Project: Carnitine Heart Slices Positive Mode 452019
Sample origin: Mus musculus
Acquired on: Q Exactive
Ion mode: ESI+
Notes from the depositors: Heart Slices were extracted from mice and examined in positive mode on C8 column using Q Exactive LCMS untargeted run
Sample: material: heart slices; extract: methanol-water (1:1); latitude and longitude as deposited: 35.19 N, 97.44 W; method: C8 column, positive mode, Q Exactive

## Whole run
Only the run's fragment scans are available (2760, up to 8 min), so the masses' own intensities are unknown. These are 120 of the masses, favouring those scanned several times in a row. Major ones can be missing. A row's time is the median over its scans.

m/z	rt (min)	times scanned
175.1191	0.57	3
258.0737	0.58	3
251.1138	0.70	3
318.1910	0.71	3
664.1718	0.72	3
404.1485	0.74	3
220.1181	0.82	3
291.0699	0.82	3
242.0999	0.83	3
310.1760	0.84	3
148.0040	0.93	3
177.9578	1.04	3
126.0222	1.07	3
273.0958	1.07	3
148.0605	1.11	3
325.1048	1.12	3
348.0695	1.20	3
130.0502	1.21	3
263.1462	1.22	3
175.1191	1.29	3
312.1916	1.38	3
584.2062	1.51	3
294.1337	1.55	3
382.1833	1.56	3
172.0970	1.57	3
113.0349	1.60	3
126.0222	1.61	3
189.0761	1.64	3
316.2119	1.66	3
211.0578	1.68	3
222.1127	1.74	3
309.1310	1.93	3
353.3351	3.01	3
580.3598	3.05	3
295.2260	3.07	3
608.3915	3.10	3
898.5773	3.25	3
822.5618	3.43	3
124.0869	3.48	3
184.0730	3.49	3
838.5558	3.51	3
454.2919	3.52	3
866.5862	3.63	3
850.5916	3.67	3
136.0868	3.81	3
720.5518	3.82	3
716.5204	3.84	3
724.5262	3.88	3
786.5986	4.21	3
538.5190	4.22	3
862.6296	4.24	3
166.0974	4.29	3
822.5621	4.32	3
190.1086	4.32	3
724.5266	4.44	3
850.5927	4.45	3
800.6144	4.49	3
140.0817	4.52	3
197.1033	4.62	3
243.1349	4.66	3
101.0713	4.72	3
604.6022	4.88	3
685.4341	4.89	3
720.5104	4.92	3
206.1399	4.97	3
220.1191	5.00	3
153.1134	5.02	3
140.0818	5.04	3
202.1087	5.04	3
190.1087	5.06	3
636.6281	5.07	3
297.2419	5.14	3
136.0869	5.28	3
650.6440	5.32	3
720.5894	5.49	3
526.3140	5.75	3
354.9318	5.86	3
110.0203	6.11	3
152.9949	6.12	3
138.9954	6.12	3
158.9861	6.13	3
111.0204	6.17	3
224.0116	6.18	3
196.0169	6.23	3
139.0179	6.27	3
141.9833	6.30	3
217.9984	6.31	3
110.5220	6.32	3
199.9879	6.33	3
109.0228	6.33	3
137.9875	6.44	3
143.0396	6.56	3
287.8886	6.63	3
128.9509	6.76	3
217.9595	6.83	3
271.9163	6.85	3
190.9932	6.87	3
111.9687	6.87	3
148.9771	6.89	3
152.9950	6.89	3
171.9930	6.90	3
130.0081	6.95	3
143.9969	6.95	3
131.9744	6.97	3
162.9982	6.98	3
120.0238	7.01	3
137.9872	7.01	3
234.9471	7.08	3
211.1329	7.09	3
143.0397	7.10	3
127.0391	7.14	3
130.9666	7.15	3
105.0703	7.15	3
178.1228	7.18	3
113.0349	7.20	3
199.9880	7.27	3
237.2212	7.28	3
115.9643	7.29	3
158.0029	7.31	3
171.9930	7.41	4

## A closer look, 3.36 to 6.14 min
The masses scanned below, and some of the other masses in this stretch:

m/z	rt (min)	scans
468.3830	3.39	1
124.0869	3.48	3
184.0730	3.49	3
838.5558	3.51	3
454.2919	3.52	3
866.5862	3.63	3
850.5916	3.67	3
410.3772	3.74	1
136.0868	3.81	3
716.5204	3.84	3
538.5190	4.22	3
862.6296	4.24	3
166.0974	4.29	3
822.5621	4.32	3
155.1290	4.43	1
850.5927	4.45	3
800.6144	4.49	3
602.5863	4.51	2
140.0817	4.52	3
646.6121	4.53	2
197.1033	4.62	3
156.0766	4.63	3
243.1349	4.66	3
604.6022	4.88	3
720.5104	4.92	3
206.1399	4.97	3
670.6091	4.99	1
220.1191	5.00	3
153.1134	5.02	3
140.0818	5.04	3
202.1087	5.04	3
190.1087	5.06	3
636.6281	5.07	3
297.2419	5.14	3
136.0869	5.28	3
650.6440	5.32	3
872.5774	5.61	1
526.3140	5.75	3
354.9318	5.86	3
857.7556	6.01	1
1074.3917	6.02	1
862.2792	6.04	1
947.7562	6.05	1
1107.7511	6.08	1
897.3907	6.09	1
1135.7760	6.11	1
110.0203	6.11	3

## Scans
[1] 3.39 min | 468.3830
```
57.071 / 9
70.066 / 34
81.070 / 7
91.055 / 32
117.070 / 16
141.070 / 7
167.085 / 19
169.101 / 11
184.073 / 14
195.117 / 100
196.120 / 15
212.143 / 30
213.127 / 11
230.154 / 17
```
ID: Ion formula probably C31H50NO2+.
Peak assignments:
  230.154 = C15H20NO+
  213.127 = C15H17O+
  212.143 = C15H18N+
  195.117 = C15H15+
  169.101 = C13H13+
  167.085 = C13H11+
  141.070 = C11H9+
  117.070 = C9H9+
  91.055 = C7H7+
  81.070 = C6H9+
  70.066 = C4H8N+
  57.071 = C4H9+

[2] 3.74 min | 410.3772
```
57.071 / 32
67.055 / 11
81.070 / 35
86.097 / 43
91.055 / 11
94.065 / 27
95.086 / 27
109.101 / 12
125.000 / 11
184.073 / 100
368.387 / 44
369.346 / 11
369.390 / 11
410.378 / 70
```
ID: Low-mass fragments fit 109.101 C8H13+, 95.086 C7H11+, 94.065 C6H8N+, 91.055 C7H7+, 86.097 C5H12N+, 81.070 C6H9+, 67.055 C5H7+, 57.071 C4H9+.

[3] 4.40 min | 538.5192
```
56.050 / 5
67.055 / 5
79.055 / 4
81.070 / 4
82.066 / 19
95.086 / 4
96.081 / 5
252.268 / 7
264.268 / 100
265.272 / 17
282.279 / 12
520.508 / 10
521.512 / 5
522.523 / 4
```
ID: Cer 18:1;O2/16:0, C34H67NO3, [M+H]+; ceramide by its class-specific fragments.
Peak assignments:
  520.508 = C34H66NO2+ loss of H2O
  282.279 = C18H36NO+
  264.268 = C18H34N+
  96.081 = C6H10N+
  95.086 = C7H11+
  82.066 = C5H8N+
  81.070 = C6H9+
  79.055 = C6H7+
  67.055 = C5H7+
  56.050 = C3H6N+

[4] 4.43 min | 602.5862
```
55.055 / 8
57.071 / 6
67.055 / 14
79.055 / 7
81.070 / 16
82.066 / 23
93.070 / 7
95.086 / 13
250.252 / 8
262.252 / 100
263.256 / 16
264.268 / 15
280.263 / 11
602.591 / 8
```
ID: Ion formula C40H76NO2+; adduct and structure open. Class: Fatty Acyls.
Peak assignments:
  602.591 = C40H76NO2+ (precursor)
  280.263 = C18H34NO+
  264.268 = C18H34N+
  262.252 = C18H32N+
  250.252 = C17H32N+
  95.086 = C7H11+
  93.070 = C7H9+
  82.066 = C5H8N+
  81.070 = C6H9+
  79.055 = C6H7+
  67.055 = C5H7+
  57.071 = C4H9+
  55.055 = C4H7+

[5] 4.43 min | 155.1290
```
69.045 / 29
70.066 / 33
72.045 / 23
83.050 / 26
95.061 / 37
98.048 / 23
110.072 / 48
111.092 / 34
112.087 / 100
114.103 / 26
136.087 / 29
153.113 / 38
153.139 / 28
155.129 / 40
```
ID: Ion formula C7H15N4+; adduct and structure open.
Peak assignments:
  155.129 = C7H15N4+ (precursor)
  114.103 = C5H12N3+ loss of C2H3N
  112.087 = C5H10N3+ loss of C2H5N
  111.092 = C6H11N2+ loss of CH4N2
  110.072 = C5H8N3+ loss of C2H7N
  95.061 = C5H7N2+ loss of C2H8N2
  70.066 = C4H8N+ loss of C3H7N3
  69.045 = C3H5N2+ loss of C4H10N2

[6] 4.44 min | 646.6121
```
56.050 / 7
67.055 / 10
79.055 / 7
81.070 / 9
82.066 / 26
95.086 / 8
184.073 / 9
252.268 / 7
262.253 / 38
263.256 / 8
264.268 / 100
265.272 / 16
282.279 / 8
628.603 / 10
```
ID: Level 3: Cer 42:3;O2 | C42H79NO3 | [M+H]+.
Peak assignments:
  628.603 = C42H78NO2+ loss of H2O
  282.279 = C18H36NO+
  264.268 = C18H34N+
  262.253 = C18H32N+
  252.268 = C17H34N+
  95.086 = C7H11+
  82.066 = C5H8N+
  81.070 = C6H9+
  79.055 = C6H7+
  67.055 = C5H7+
  56.050 = C3H6N+

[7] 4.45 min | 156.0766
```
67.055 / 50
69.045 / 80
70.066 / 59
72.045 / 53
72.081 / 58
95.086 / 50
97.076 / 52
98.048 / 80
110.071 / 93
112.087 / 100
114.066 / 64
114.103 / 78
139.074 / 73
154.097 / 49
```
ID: Ion formula C6H10N3O2+; adduct and structure open.
Ranked candidates for C6H9N3O2 [M+H]+:
  histidine, NC(Cc1c[nH]cn1)C(=O)O: 0.12
  not listed: 0.88
Peak assignments:
  139.074 = C6H9N3O+•
  114.066 = C4H8N3O+ loss of C2H2O
  112.087 = C5H10N3+ loss of CO2
  110.071 = C5H8N3+ loss of CH2O2
  97.076 = C5H9N2+ loss of CHNO2
  72.081 = C4H10N+ loss of C2N2O2
  72.045 = C3H6NO+ loss of C3H4N2O
  70.066 = C4H8N+ loss of C2H2N2O2
  69.045 = C3H5N2+ loss of C3H5NO2
  67.055 = C5H7+ loss of CH3N3O2

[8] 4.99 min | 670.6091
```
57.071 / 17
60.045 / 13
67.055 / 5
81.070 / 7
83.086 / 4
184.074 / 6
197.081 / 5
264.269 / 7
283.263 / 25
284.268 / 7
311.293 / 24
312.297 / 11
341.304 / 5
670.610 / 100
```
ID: [M+Na]+ of Cer 42:2;O2, C42H81NO3. Another ion of the same compound would help confirm this.
Peak assignments:
  670.610 = C42H81NNaO3+ (precursor)
  283.263 = C18H35O2+
  264.269 = C18H34N+
  83.086 = C6H11+
  81.070 = C6H9+
  67.055 = C5H7+
  60.045 = C2H6NO+
  57.071 = C4H9+

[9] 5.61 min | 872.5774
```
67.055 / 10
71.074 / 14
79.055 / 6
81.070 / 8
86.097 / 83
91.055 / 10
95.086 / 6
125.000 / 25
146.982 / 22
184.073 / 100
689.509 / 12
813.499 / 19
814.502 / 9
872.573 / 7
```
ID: Low-mass fragments fit 95.086 C7H11+, 91.055 C7H7+, 86.097 C5H12N+, 81.070 C6H9+, 79.055 C6H7+, 67.055 C5H7+.

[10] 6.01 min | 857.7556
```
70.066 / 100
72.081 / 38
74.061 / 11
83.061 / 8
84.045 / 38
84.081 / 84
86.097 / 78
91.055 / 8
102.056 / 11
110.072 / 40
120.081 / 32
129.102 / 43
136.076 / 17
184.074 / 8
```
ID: Low-mass fragments fit 120.081 C8H10N+, 110.072 C5H8N3+, 102.056 C4H8NO2+, 91.055 C7H7+, 86.097 C5H12N+, 84.081 C5H10N+, 84.045 C4H6NO+, 83.061 C4H7N2+, 74.061 C3H8NO+, 72.081 C4H10N+, 70.066 C4H8N+. Often a marker: 120.081 (phenylalanine immonium), 110.072 (histidine immonium), 84.081 (lysine or pipecolate immonium); isomers are possible.

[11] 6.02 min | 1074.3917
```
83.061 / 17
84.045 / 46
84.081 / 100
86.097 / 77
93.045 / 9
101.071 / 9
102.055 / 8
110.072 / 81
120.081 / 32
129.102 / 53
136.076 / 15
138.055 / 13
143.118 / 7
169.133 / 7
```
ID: Low-mass fragments fit 120.081 C8H10N+, 110.072 C5H8N3+, 102.055 C4H8NO2+, 101.071 C4H9N2O+, 93.045 C5H5N2+, 86.097 C5H12N+, 84.081 C5H10N+, 84.045 C4H6NO+, 83.061 C4H7N2+. Often a marker: 120.081 (phenylalanine immonium), 110.072 (histidine immonium), 84.081 (lysine or pipecolate immonium); isomers are possible.

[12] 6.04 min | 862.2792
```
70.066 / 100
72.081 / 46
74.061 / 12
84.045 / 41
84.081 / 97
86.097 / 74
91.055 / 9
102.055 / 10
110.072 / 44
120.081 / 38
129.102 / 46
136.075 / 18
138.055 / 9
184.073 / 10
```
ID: Low-mass fragments fit 120.081 C8H10N+, 110.072 C5H8N3+, 102.055 C4H8NO2+, 91.055 C7H7+, 86.097 C5H12N+, 84.081 C5H10N+, 84.045 C4H6NO+, 74.061 C3H8NO+, 72.081 C4H10N+, 70.066 C4H8N+. Often a marker: 120.081 (phenylalanine immonium), 110.072 (histidine immonium), 84.081 (lysine or pipecolate immonium); isomers are possible.

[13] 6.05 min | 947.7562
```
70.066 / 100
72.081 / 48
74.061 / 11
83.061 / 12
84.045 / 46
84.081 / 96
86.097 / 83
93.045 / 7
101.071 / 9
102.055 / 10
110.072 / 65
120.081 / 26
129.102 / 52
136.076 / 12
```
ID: Low-mass fragments fit 120.081 C8H10N+, 110.072 C5H8N3+, 102.055 C4H8NO2+, 101.071 C4H9N2O+, 93.045 C5H5N2+, 86.097 C5H12N+, 84.081 C5H10N+, 84.045 C4H6NO+, 83.061 C4H7N2+, 74.061 C3H8NO+, 72.081 C4H10N+, 70.066 C4H8N+. Often a marker: 120.081 (phenylalanine immonium), 110.072 (histidine immonium), 84.081 (lysine or pipecolate immonium); isomers are possible.

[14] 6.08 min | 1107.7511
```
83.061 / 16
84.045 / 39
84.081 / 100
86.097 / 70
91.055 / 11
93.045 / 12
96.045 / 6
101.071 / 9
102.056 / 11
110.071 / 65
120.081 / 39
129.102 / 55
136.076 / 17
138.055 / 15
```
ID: Low-mass fragments fit 120.081 C8H10N+, 110.071 C5H8N3+, 102.056 C4H8NO2+, 101.071 C4H9N2O+, 96.045 C5H6NO+, 93.045 C5H5N2+, 91.055 C7H7+, 86.097 C5H12N+, 84.081 C5H10N+, 84.045 C4H6NO+, 83.061 C4H7N2+. Often a marker: 120.081 (phenylalanine immonium), 110.071 (histidine immonium), 84.081 (lysine or pipecolate immonium); isomers are possible.

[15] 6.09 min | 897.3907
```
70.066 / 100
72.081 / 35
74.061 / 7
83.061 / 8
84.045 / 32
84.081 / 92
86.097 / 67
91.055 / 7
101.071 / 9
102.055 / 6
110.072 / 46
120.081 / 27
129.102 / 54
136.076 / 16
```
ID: Low-mass fragments fit 120.081 C8H10N+, 110.072 C5H8N3+, 102.055 C4H8NO2+, 101.071 C4H9N2O+, 91.055 C7H7+, 86.097 C5H12N+, 84.081 C5H10N+, 84.045 C4H6NO+, 83.061 C4H7N2+, 74.061 C3H8NO+, 72.081 C4H10N+, 70.066 C4H8N+. Often a marker: 120.081 (phenylalanine immonium), 110.072 (histidine immonium), 84.081 (lysine or pipecolate immonium); isomers are possible.

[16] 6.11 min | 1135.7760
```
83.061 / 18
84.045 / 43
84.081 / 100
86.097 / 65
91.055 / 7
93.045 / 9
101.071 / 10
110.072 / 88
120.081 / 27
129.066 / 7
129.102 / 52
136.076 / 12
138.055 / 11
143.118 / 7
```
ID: Low-mass fragments fit 129.066 C5H9N2O2+, 120.081 C8H10N+, 110.072 C5H8N3+, 101.071 C4H9N2O+, 93.045 C5H5N2+, 91.055 C7H7+, 86.097 C5H12N+, 84.081 C5H10N+, 84.045 C4H6NO+, 83.061 C4H7N2+. Often a marker: 120.081 (phenylalanine immonium), 110.072 (histidine immonium), 86.097 (leucine or isoleucine immonium); isomers are possible.

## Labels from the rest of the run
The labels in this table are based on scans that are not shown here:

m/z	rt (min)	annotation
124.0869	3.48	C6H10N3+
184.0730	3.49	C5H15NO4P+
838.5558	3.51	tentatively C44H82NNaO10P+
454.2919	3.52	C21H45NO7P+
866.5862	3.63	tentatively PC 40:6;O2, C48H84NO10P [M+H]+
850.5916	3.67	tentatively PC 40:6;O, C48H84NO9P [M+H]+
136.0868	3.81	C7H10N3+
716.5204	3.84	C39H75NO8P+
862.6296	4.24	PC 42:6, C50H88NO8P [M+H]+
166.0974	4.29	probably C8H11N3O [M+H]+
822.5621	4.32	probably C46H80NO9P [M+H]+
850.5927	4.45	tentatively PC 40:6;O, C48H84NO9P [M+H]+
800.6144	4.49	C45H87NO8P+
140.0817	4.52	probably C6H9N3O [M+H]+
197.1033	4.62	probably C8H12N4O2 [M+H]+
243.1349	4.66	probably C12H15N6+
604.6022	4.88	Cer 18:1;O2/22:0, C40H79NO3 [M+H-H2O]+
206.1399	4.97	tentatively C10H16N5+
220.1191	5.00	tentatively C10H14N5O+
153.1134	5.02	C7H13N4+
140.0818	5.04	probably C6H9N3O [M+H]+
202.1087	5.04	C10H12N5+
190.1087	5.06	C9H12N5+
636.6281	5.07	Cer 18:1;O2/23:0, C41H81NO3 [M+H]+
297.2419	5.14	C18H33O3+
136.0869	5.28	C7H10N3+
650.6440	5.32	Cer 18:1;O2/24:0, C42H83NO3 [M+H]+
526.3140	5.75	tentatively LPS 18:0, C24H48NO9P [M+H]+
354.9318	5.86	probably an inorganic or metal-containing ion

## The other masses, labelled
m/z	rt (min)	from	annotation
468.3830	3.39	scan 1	tentatively C31H50NO2+
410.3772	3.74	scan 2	not assigned
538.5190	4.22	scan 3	Cer 18:1;O2/16:0, C34H67NO3 [M+H]+
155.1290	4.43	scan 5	C7H15N4+
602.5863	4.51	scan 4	C40H76NO2+
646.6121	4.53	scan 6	Cer 42:3;O2, C42H79NO3 [M+H]+
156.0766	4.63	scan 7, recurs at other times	C6H10N3O2+ (perhaps background, or a peak's tail)
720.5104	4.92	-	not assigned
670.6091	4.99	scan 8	likely Cer 42:2;O2, C42H81NO3 [M+Na]+
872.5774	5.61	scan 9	not assigned
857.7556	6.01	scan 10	not assigned
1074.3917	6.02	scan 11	not assigned
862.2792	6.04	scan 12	not assigned
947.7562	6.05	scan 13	not assigned
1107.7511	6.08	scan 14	not assigned
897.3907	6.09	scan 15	not assigned
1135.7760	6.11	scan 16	not assigned
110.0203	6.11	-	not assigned